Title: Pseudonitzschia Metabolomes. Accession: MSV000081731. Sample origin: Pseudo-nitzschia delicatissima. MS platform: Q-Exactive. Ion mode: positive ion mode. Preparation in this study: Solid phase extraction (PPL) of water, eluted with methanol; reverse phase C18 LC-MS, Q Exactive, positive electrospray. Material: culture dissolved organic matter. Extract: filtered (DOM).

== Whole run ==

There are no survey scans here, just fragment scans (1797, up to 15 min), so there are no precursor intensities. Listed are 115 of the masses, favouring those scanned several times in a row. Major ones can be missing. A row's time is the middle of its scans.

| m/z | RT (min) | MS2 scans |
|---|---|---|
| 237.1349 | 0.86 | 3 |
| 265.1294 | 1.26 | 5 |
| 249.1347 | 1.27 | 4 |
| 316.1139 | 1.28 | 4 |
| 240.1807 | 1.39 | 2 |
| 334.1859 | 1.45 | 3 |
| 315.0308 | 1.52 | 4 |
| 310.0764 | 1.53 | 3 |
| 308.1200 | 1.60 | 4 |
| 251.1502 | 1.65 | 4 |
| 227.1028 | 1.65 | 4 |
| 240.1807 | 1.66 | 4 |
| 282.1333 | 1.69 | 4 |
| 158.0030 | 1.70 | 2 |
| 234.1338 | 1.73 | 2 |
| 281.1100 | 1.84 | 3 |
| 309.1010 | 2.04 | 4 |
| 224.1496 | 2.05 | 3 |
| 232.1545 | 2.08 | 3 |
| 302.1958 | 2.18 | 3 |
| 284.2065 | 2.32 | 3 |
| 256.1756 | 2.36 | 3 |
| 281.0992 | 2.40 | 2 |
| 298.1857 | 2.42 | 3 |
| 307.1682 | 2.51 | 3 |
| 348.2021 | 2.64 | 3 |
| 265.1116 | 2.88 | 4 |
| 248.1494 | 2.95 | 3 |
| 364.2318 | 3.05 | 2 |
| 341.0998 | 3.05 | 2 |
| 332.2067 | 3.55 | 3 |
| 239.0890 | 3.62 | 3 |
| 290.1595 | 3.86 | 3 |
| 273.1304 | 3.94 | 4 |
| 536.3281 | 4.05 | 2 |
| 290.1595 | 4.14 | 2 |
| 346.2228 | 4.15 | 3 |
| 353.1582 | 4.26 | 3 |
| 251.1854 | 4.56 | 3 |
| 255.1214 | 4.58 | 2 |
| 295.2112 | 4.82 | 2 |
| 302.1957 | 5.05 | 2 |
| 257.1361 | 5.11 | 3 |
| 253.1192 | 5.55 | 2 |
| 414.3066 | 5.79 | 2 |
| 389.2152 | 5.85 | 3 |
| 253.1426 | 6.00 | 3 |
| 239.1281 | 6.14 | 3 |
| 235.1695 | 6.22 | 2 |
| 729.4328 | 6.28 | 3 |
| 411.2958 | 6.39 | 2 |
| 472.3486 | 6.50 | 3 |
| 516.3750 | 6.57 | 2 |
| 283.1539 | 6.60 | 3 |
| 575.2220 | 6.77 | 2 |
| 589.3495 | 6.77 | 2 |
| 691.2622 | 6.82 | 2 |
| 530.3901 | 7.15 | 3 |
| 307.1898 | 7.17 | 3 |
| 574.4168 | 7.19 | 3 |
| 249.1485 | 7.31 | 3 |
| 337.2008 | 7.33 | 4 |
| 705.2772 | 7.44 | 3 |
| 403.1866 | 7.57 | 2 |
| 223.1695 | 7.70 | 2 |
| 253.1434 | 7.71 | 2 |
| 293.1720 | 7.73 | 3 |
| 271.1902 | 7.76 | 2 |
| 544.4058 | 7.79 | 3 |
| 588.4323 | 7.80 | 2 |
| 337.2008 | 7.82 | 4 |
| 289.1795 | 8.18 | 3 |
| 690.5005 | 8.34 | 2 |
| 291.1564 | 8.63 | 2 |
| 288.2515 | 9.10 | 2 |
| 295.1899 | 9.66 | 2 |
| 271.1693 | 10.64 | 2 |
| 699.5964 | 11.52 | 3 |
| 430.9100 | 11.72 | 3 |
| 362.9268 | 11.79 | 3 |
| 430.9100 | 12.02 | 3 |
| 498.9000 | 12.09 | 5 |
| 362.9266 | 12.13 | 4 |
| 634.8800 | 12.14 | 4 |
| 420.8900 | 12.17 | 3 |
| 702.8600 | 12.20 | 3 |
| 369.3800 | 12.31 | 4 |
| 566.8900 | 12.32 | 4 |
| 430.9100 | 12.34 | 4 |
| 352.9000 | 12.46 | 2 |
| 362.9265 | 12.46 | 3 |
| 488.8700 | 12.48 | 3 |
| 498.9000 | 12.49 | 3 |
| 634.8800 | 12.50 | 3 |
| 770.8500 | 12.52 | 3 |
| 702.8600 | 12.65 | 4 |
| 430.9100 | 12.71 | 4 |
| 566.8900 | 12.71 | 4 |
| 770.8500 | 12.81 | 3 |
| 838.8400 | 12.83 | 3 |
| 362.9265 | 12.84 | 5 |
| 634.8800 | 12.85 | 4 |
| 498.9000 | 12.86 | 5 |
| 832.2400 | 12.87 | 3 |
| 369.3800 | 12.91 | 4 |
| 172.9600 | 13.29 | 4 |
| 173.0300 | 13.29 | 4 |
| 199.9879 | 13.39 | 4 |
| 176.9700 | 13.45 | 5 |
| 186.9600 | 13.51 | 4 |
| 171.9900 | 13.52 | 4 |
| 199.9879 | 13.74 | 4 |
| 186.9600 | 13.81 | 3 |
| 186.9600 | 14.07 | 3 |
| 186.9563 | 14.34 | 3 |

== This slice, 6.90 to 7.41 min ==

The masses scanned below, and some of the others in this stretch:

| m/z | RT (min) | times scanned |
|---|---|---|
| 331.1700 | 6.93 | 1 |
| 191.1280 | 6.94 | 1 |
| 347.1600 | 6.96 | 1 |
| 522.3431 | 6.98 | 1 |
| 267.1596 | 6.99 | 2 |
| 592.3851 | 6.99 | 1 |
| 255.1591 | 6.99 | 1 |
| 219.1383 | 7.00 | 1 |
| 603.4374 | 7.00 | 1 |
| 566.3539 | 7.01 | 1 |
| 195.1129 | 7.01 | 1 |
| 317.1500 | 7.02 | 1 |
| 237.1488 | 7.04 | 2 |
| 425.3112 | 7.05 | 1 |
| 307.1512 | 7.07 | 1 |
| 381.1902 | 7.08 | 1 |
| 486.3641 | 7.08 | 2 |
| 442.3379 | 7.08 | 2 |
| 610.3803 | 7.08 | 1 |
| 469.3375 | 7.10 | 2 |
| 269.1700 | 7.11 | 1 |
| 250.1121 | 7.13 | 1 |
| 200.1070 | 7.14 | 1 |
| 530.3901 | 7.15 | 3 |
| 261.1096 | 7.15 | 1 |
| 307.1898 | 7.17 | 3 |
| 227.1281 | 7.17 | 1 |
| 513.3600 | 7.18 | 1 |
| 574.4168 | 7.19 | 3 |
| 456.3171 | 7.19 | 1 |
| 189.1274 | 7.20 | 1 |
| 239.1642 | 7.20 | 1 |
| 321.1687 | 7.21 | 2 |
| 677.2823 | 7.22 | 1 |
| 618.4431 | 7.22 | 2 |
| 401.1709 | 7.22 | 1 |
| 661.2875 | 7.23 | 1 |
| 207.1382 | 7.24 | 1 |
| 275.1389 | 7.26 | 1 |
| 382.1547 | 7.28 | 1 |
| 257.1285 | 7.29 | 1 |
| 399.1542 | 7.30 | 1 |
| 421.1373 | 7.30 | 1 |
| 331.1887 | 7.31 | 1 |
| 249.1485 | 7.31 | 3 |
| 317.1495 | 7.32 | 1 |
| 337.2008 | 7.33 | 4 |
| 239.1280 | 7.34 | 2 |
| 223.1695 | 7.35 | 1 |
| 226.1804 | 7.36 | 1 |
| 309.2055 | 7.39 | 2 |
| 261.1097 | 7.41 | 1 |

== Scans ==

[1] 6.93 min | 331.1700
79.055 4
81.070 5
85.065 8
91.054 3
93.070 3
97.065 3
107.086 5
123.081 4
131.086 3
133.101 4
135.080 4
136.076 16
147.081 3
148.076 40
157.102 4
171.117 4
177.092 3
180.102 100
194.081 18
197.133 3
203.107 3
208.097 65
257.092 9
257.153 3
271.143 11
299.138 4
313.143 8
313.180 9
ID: Small ions: 136.076 C8H10NO+, 85.065 C5H9O+. No confident formula. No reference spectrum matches.

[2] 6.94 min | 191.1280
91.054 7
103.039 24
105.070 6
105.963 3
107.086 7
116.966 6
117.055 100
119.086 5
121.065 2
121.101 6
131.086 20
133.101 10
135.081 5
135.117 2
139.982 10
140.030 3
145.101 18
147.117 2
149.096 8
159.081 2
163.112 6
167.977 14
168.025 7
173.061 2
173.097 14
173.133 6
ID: Ion C9H19O4+, likely [M+H]+ of C9H18O4; structure open. Estimated probability 0.89.
Peak assignments:
91.054 = C7H7+
103.039 = C4H7O3+ loss of C5H12O
105.070 = C8H9+
107.086 = C8H11+
117.055 = C5H9O3+ loss of C4H10O
119.086 = C9H11+

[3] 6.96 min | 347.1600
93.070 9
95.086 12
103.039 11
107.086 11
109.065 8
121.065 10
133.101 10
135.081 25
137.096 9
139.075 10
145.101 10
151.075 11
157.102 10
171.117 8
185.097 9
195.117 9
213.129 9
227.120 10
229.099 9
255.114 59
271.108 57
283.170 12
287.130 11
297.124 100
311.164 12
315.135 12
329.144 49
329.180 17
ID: Ion C18H23N2O5+, likely [M+H]+ of C18H22N2O5; structure open. This scan alone may not settle the call. Estimated probability 0.83.
Peak assignments:
93.070 = C7H9+
95.086 = C7H11+
103.039 = C4H7O3+
107.086 = C8H11+
109.065 = C7H9O+
121.065 = C8H9O+
133.101 = C10H13+
135.081 = C9H11O+
137.096 = C9H13O+
139.075 = C8H11O2+
145.101 = C11H13+
151.075 = C9H11O2+ loss of C9H12N2O3
157.102 = C12H13+ loss of C6H10N2O5
171.117 = C13H15+ loss of C5H8N2O5
185.097 = C13H13O+ loss of C5H10N2O4
195.117 = C15H15+ loss of C3H8N2O5
213.129 = C15H17O+ loss of C3H6N2O4
255.114 = C15H15N2O2+ loss of C3H8O3
271.108 = C15H15N2O3+ loss of C3H8O2
297.124 = C17H17N2O3+
315.135 = C17H19N2O4+ loss of CH4O

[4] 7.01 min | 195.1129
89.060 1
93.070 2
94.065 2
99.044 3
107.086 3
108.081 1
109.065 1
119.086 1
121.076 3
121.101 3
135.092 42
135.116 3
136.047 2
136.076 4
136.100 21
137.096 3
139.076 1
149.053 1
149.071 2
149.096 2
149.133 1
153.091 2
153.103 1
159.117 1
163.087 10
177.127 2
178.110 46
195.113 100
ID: Ion C10H15N2O2+, likely [M+H]+ of C10H14N2O2; structure open. Estimated probability 0.81.
Peak assignments:
93.070 = C7H9+ loss of C3H6N2O2
94.065 = C6H8N+ loss of C4H7NO2
99.044 = C5H7O2+ loss of C5H8N2
107.086 = C8H11+ loss of C2H4N2O2
121.076 = C7H9N2+ loss of C3H6O2
121.101 = C9H13+ loss of CH2N2O2
135.092 = C8H11N2+ loss of C2H4O2
136.076 = C8H10NO+ loss of C2H5NO
136.100 = C8H12N2+•
137.096 = C9H13O+ loss of CH2N2O
149.071 = C8H9N2O+ loss of C2H6O
153.091 = C9H13O2+ loss of CH2N2
163.087 = C9H11N2O+ loss of CH4O
178.110 = C10H14N2O+•
195.113 = C10H15N2O2+ precursor

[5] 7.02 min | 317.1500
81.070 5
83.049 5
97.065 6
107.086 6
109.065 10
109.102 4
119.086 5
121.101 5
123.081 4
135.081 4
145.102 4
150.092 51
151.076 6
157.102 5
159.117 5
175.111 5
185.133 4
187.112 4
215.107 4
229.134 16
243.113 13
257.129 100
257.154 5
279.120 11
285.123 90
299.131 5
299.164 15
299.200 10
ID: Ion C17H21N2O4+, likely [M+H]+ of C17H20N2O4; structure open. Estimated probability 0.79.
Peak assignments:
81.070 = C6H9+
83.049 = C5H7O+
97.065 = C6H9O+
107.086 = C8H11+
109.065 = C7H9O+
119.086 = C9H11+ loss of C8H10N2O4
121.101 = C9H13+ loss of C8H8N2O4
150.092 = C9H12NO+ loss of C8H9NO3
151.076 = C9H11O2+ loss of C8H10N2O2
157.102 = C12H13+ loss of C5H8N2O4
159.117 = C12H15+ loss of C5H6N2O4
175.111 = C12H15O+ loss of C5H6N2O3
215.107 = C14H15O2+ loss of C3H6N2O2
229.134 = C14H17N2O+ loss of C3H4O3
243.113 = C14H15N2O2+ loss of C3H6O2
257.129 = C15H17N2O2+ loss of C2H4O2
285.123 = C16H17N2O3+ loss of CH4O

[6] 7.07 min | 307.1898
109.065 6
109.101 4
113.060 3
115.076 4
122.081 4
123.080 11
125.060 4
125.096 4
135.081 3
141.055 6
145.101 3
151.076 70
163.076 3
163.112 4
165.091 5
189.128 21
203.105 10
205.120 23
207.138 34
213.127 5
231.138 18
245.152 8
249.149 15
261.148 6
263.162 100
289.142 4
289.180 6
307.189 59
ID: Tentative composition C18H27O4+. This scan alone may not settle the call. Estimated probability 0.86.
Peak assignments:
109.065 = C7H9O+ loss of C11H18O3
115.076 = C6H11O2+ loss of C12H16O2
123.080 = C8H11O+ loss of C10H16O3
125.096 = C8H13O+ loss of C10H14O3
141.055 = C7H9O3+ loss of C11H18O
151.076 = C9H11O2+ loss of C9H16O2
163.112 = C11H15O+ loss of C7H12O3
165.091 = C10H13O2+ loss of C8H14O2
189.128 = C13H17O+ loss of C5H10O3
207.138 = C13H19O2+ loss of C5H8O2
213.127 = C15H17O+
231.138 = C15H19O2+ loss of C3H8O2
249.149 = C15H21O3+ loss of C3H6O
261.148 = C16H21O3+ loss of C2H6O
289.180 = C18H25O3+ loss of H2O
307.189 = C18H27O4+ precursor

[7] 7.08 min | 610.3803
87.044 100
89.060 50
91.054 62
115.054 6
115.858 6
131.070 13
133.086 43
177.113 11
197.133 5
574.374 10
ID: [M+NH4]+ of C29H52O12, probably OCCOCCOCCOCCOCCOCCOCCOCCOCCOCCOCCOCc1ccccc1. Estimated probability 0.73. Likely class: Benzene and substituted derivatives.
Peak assignments:
87.044 = C4H7O2+
89.060 = C4H9O2+
91.054 = C7H7+ benzyl/tropylium
115.054 = C9H7+
131.070 = C6H11O3+
133.086 = C6H13O3+
177.113 = C8H17O4+
197.133 = C15H17+
Possible structures for C29H52O12 [M+NH4]+ (probability):
73% OCCOCCOCCOCCOCCOCCOCCOCCOCCOCCOCCOCc1ccccc1
27% something else

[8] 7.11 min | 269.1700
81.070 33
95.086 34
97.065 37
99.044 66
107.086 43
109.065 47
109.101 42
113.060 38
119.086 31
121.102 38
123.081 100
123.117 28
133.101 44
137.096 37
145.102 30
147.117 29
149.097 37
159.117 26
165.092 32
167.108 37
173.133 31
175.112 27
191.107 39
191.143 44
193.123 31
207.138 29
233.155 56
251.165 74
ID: Small ions: 149.097 C10H13O+, 147.117 C11H15+, 137.096 C9H13O+, 133.101 C10H13+, 123.117 C9H15+, 123.081 C8H11O+, 121.102 C9H13+, 119.086 C9H11+, 109.101 C8H13+, 109.065 C7H9O+, 107.086 C8H11+, 97.065 C6H9O+, 95.086 C7H11+, 81.070 C6H9+. No confident formula. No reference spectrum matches.

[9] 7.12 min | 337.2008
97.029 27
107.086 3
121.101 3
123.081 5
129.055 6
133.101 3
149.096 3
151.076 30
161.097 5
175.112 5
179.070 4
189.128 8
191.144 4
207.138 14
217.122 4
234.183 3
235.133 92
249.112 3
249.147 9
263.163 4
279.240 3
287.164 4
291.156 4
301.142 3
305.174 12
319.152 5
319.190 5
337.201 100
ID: Ion C19H29O5+, likely [M+H]+ of C19H28O5; structure open. Estimated probability 0.82.
Peak assignments:
97.029 = C5H5O2+
123.081 = C8H11O+
129.055 = C6H9O3+
151.076 = C9H11O2+ loss of C10H18O3
161.097 = C11H13O+ loss of C8H16O4
175.112 = C12H15O+ loss of C7H14O4
179.070 = C10H11O3+ loss of C9H18O2
189.128 = C13H17O+ loss of C6H12O4
191.144 = C13H19O+ loss of C6H10O4
207.138 = C13H19O2+ loss of C6H10O3
217.122 = C14H17O2+ loss of C5H12O3
235.133 = C14H19O3+ loss of C5H10O2
319.190 = C19H27O4+ loss of H2O
337.201 = C19H29O5+ precursor

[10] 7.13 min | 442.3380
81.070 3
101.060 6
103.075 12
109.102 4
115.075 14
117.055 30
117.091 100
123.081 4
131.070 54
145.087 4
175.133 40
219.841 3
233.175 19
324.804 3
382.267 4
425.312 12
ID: Tentatively PPG (7), CC(O)COC(C)COC(C)COC(C)COC(C)COC(C)COC(C)CO or a related isomer (C21H44O8, [M+NH4]+). Estimated probability 0.66. Likely class: Organooxygen compounds.
Peak assignments:
101.060 = C5H9O2+
103.075 = C5H11O2+
109.102 = C8H13+
115.075 = C6H11O2+
117.055 = C5H9O3+
117.091 = C6H13O2+
131.070 = C6H11O3+
175.133 = C9H19O3+
233.175 = C12H25O4+
425.312 = C21H45O8+ loss of NH3
Possible structures for C21H44O8 [M+NH4]+ (probability):
41% PPG (7), CC(O)COC(C)COC(C)COC(C)COC(C)COC(C)COC(C)CO
16% OCCCOCCCOCCCOCCCOCCCOCCCOCCCO
43% something else

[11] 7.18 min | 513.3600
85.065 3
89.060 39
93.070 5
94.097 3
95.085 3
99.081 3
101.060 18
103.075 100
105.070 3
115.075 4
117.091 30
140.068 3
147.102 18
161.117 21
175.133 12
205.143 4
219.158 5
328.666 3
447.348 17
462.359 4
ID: Small ions: 147.102 C7H15O3+, 117.091 C6H13O2+, 103.075 C5H11O2+, 101.060 C5H9O2+, 93.070 C7H9+, 89.060 C4H9O2+. Formula candidates: C32H49O5+, score 0.23. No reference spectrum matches.

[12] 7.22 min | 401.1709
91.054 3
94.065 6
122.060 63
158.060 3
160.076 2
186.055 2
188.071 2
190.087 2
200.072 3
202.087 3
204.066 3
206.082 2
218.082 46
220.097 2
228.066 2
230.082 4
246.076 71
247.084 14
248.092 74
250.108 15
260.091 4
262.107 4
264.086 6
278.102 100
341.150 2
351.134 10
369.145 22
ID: Ion C21H25N2O6+, likely [M+H]+ of C21H24N2O6; structure open. Estimated probability 0.86.
Peak assignments:
94.065 = C6H8N+
122.060 = C7H8NO+
218.082 = C12H12NO3+ loss of C9H13NO3
230.082 = C13H12NO3+ loss of C8H13NO3
246.076 = C13H12NO4+ loss of C8H13NO2
247.084 = C13H13NO4+•
248.092 = C13H14NO4+ loss of C8H11NO2
250.108 = C13H16NO4+ loss of C8H9NO2
264.086 = C13H14NO5+ loss of C8H11NO
278.102 = C14H16NO5+ loss of C7H9NO
351.134 = C20H19N2O4+
369.145 = C20H21N2O5+ loss of CH4O

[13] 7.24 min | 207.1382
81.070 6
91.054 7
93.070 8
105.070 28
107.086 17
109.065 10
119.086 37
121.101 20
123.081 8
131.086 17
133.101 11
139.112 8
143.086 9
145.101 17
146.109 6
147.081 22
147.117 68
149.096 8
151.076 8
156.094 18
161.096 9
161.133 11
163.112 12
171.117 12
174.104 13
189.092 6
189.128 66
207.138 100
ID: Composition C13H19O2+; not identified further. Estimated probability 1.00.
Peak assignments:
81.070 = C6H9+ loss of C7H10O2
91.054 = C7H7+ loss of C6H12O2
93.070 = C7H9+ loss of C6H10O2
105.070 = C8H9+ loss of C5H10O2
107.086 = C8H11+ loss of C5H8O2
109.065 = C7H9O+ loss of C6H10O
119.086 = C9H11+ loss of C4H8O2
121.101 = C9H13+ loss of C4H6O2
123.081 = C8H11O+ loss of C5H8O
131.086 = C10H11+ loss of C3H8O2
133.101 = C10H13+ loss of C3H6O2
139.112 = C9H15O+ loss of C4H4O
143.086 = C11H11+
145.101 = C11H13+ loss of C2H6O2
147.081 = C10H11O+ loss of C3H8O
147.117 = C11H15+ loss of C2H4O2
149.096 = C10H13O+ loss of C3H6O
151.076 = C9H11O2+ loss of C4H8
156.094 = C12H12+•
161.096 = C11H13O+ loss of C2H6O
161.133 = C12H17+ loss of CH2O2
163.112 = C11H15O+ loss of C2H4O
171.117 = C13H15+ loss of 2 H2O
174.104 = C12H14O+•
189.128 = C13H17O+ loss of H2O
207.138 = C13H19O2+ precursor

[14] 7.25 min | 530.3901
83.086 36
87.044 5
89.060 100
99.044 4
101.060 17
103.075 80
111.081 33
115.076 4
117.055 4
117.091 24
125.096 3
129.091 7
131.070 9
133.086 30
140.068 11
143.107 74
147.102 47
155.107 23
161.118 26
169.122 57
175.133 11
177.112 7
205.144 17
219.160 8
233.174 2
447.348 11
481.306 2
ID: Ion C25H56NO10+, likely [M+NH4]+ of C25H52O10; structure open. This scan alone may not settle the call. Estimated probability 0.89.
Peak assignments:
83.086 = C6H11+
87.044 = C4H7O2+
89.060 = C4H9O2+
99.044 = C5H7O2+
101.060 = C5H9O2+
103.075 = C5H11O2+
111.081 = C7H11O+
115.076 = C6H11O2+
117.091 = C6H13O2+
129.091 = C7H13O2+
131.070 = C6H11O3+
133.086 = C6H13O3+
143.107 = C8H15O2+
147.102 = C7H15O3+
155.107 = C9H15O2+
161.118 = C8H17O3+
169.122 = C10H17O2+
175.133 = C9H19O3+
177.112 = C8H17O4+
205.144 = C10H21O4+
219.160 = C11H23O4+

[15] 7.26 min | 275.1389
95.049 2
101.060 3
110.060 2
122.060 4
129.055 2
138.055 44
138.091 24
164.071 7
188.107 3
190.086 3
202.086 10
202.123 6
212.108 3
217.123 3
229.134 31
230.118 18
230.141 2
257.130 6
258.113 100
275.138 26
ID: Composition C15H19N2O3+; not identified further. Estimated probability 0.98.
Peak assignments:
122.060 = C7H8NO+ loss of C8H11NO2
138.055 = C7H8NO2+ loss of C8H11NO
138.091 = C8H12NO+ loss of C7H7NO2
164.071 = C9H10NO2+ loss of C6H9NO
202.086 = C12H12NO2+ loss of C3H7NO
202.123 = C13H16NO+ loss of C2H3NO2
229.134 = C14H17N2O+ loss of CH2O2
230.118 = C14H16NO2+ loss of CH3NO
258.113 = C15H16NO3+ loss of NH3
275.138 = C15H19N2O3+ precursor

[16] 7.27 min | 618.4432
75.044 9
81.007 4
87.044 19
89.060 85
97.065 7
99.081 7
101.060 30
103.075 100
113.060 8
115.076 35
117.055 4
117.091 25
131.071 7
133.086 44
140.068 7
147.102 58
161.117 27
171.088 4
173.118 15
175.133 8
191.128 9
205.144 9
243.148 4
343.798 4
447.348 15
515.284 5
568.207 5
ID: Ion C29H64NO12+, likely [M+NH4]+ of C29H60O12; structure open. Estimated probability 0.81. Likely class: Organooxygen compounds.
Peak assignments:
75.044 = C3H7O2+
87.044 = C4H7O2+
89.060 = C4H9O2+
97.065 = C6H9O+
99.081 = C6H11O+
101.060 = C5H9O2+
103.075 = C5H11O2+
113.060 = C6H9O2+
115.076 = C6H11O2+
117.055 = C5H9O3+
117.091 = C6H13O2+
131.071 = C6H11O3+
133.086 = C6H13O3+
147.102 = C7H15O3+
161.117 = C8H17O3+
173.118 = C9H17O3+
175.133 = C9H19O3+
191.128 = C9H19O4+
205.144 = C10H21O4+

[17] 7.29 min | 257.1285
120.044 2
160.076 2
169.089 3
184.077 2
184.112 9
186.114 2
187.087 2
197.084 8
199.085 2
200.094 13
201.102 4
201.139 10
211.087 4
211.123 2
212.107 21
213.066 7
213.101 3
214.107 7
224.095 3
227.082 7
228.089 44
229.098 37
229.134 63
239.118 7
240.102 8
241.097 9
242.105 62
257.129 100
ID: Composition C15H17N2O2+; not identified further. Possibly formed in the source. Estimated probability 1.00.
Peak assignments:
184.112 = C13H14N+ loss of C2H3NO2
197.084 = C13H11NO+•
200.094 = C12H12N2O+•
201.102 = C12H13N2O+ loss of C3H4O
201.139 = C13H17N2+ loss of C2O2
211.087 = C13H11N2O+ loss of C2H6O
212.107 = C14H14NO+ loss of CH3NO
213.066 = C12H9N2O2+ loss of C3H8
227.082 = C13H11N2O2+ loss of C2H6
228.089 = C13H12N2O2+•
229.098 = C13H13N2O2+ loss of C2H4
229.134 = C14H17N2O+ loss of CO
239.118 = C15H15N2O+ loss of H2O
240.102 = C15H14NO2+ loss of NH3
241.097 = C14H13N2O2+ loss of CH4
242.105 = C14H14N2O2+•
257.129 = C15H17N2O2+ precursor

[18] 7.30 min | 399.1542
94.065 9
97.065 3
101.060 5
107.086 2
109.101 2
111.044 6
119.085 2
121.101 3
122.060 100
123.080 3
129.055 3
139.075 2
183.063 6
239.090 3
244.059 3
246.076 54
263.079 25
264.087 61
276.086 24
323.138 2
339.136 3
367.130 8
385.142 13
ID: Small ions: 122.060 C7H8NO+, 111.044 C6H7O2+, 101.060 C5H9O2+, 94.065 C6H8N+. No confident formula. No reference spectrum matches.

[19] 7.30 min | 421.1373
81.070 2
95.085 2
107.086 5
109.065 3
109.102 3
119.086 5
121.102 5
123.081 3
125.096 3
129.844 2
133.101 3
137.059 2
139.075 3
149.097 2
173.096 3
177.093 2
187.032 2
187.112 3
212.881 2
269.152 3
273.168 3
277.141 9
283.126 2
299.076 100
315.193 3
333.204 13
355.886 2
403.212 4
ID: Small ions: 119.086 C9H11+. Formula candidates: C16H26N2O9P+, score 0.34. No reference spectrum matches.

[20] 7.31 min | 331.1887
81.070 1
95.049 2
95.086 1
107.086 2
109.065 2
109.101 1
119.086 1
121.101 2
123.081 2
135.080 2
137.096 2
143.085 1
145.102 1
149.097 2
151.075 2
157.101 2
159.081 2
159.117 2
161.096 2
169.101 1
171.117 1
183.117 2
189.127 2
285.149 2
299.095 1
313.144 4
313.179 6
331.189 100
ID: Tentative composition C18H28NaO4+. Estimated probability 0.63.
Peak assignments:
81.070 = C6H9+
95.049 = C6H7O+
95.086 = C7H11+
107.086 = C8H11+
109.065 = C7H9O+
109.101 = C8H13+
119.086 = C9H11+
121.101 = C9H13+
123.081 = C8H11O+
135.080 = C9H11O+ loss of C9H17NaO3
137.096 = C9H13O+ loss of C9H15NaO3
143.085 = C11H11+
145.102 = C11H13+ loss of C7H15NaO4
149.097 = C10H13O+ loss of C8H15NaO3
151.075 = C9H11O2+ loss of C9H17NaO2
157.101 = C12H13+
159.081 = C11H11O+
159.117 = C12H15+ loss of C6H13NaO4
161.096 = C11H13O+ loss of C7H15NaO3
169.101 = C13H13+
171.117 = C13H15+
189.127 = C13H17O+ loss of C5H11NaO3
331.189 = C18H28NaO4+ precursor

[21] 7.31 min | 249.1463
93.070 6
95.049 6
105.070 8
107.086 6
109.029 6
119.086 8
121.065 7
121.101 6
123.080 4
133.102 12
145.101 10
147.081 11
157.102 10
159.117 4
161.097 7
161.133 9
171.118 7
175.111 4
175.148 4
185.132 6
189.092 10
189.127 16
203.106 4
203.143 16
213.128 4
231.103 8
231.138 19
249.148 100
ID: Small ions: 121.101 C9H13+, 107.086 C8H11+, 95.049 C6H7O+, 93.070 C7H9+. No confident formula. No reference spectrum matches.

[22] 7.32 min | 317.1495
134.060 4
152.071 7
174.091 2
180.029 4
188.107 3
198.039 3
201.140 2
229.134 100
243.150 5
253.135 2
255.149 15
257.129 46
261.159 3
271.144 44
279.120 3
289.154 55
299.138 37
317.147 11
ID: Ion C17H21N2O4+, likely [M+H]+ of C17H20N2O4; structure open. Estimated probability 0.86. Likely class: Tetrapyrroles and derivatives.
Peak assignments:
152.071 = C8H10NO2+ loss of C9H11NO2
229.134 = C14H17N2O+ loss of C3H4O3
243.150 = C15H19N2O+ loss of C2H2O3
255.149 = C16H19N2O+ loss of CH2O3
257.129 = C15H17N2O2+ loss of C2H4O2
271.144 = C16H19N2O2+ loss of CH2O2
289.154 = C16H21N2O3+ loss of CO
299.138 = C17H19N2O3+ loss of H2O
317.147 = C17H21N2O4+ precursor
Possible structures for C17H20N2O4 [M+H]+ (probability):
11% CCC1=C(C)C(=O)NC1=Cc1[nH]c(C=O)c(CCC(=O)O)c1C (in silico)
5% CCC1=C(C)C(=Cc2[nH]c(C=O)c(CCC(=O)O)c2C)NC1=O (in silico)
84% something else

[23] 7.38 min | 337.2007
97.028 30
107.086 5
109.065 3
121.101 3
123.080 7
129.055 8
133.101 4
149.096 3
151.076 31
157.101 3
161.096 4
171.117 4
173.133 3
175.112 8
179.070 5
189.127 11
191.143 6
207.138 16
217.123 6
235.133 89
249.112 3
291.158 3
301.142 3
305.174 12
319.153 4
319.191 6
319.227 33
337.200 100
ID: Ion C19H29O5+, likely [M+H]+ of C19H28O5; structure open. Estimated probability 0.82.
Peak assignments:
97.028 = C5H5O2+
107.086 = C8H11+
123.080 = C8H11O+
129.055 = C6H9O3+
133.101 = C10H13+
151.076 = C9H11O2+ loss of C10H18O3
161.096 = C11H13O+ loss of C8H16O4
175.112 = C12H15O+ loss of C7H14O4
179.070 = C10H11O3+ loss of C9H18O2
189.127 = C13H17O+ loss of C6H12O4
191.143 = C13H19O+ loss of C6H10O4
207.138 = C13H19O2+ loss of C6H10O3
217.123 = C14H17O2+ loss of C5H12O3
235.133 = C14H19O3+ loss of C5H10O2
305.174 = C18H25O4+ loss of CH4O
319.191 = C19H27O4+ loss of H2O
337.200 = C19H29O5+ precursor

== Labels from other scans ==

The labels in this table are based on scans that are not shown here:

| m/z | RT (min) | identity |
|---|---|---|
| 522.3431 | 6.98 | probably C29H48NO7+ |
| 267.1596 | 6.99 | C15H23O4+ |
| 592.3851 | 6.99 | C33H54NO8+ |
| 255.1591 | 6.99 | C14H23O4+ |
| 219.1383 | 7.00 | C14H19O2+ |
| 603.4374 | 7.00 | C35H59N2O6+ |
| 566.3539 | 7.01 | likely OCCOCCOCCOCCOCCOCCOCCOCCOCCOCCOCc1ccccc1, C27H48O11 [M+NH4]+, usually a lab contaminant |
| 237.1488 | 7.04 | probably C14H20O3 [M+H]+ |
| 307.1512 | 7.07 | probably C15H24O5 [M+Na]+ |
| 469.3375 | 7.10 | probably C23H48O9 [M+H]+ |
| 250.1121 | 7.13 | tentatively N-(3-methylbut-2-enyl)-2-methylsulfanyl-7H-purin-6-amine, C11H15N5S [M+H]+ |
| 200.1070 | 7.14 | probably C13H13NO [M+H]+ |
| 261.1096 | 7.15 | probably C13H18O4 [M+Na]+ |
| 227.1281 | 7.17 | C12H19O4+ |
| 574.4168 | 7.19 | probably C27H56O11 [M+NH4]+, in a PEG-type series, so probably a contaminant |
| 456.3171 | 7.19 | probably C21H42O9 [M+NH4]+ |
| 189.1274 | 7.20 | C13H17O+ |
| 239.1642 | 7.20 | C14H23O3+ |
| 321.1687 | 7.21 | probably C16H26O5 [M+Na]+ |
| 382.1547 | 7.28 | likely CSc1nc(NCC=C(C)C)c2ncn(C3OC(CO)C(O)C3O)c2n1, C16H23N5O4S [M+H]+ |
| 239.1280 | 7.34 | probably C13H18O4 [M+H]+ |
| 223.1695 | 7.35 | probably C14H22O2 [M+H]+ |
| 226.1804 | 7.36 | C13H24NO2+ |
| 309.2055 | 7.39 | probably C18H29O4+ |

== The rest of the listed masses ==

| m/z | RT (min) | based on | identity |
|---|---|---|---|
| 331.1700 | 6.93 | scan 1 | not assigned |
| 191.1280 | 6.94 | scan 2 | probably C9H18O4 [M+H]+ |
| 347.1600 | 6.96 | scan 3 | probably C18H22N2O5 [M+H]+ |
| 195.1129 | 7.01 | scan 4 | probably C10H14N2O2 [M+H]+ |
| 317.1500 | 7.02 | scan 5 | probably C17H20N2O4 [M+H]+ |
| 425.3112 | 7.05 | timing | probably [M+H]+ of the molecule that gives 442.3379 (tentatively PPG (7) or an isomer), usually a lab contaminant |
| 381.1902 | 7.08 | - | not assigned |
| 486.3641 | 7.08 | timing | probably [M+NH4]+ of the molecule that gives 469.3375 (C23H48O9) |
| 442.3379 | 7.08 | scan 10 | tentatively PPG (7) or an isomer, C21H44O8 [M+NH4]+, usually a lab contaminant |
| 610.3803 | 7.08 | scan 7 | likely OCCOCCOCCOCCOCCOCCOCCOCCOCCOCCOCCOCc1ccccc1, C29H52O12 [M+NH4]+, usually a lab contaminant |
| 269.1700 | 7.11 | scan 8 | not assigned |
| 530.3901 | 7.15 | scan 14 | probably C25H52O10 [M+NH4]+, in a PEG-type series, so probably a contaminant |
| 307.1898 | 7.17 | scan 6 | tentatively C18H27O4+ |
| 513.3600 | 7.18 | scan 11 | not assigned |
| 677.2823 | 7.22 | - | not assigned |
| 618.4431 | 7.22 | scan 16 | probably C29H60O12 [M+NH4]+, in a PEG-type series, so probably a contaminant |
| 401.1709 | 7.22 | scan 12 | probably C21H24N2O6 [M+H]+ |
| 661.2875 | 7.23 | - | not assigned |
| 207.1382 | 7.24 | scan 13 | C13H19O2+ |
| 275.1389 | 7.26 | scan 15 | C15H19N2O3+ |
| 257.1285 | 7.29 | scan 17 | C15H17N2O2+ |
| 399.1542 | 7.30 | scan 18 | not assigned |
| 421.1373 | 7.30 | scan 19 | not assigned |
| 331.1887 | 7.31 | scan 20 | tentatively C18H28NaO4+ |
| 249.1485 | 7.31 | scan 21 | not assigned |
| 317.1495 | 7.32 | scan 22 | probably C17H20N2O4 [M+H]+ |
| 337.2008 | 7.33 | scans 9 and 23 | probably C19H28O5 [M+H]+ |
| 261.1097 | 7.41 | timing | probably [M+Na]+ of the molecule that gives 239.1280 (C13H18O4) |

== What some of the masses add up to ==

- At 7.08 min, 2 masses probably come from one molecule, tentatively PPG (7) or an isomer (C21H44O8), usually a lab contaminant: 442.3379 [M+NH4]+ and 425.3112 [M+H]+.
- At 7.10 min, 2 masses probably come from one molecule, C23H48O9: 469.3375 [M+H]+ and 486.3641 [M+NH4]+.
- At 7.34 min, 2 masses probably come from one molecule, C13H18O4: 239.1280 [M+H]+ and 261.1097 [M+Na]+.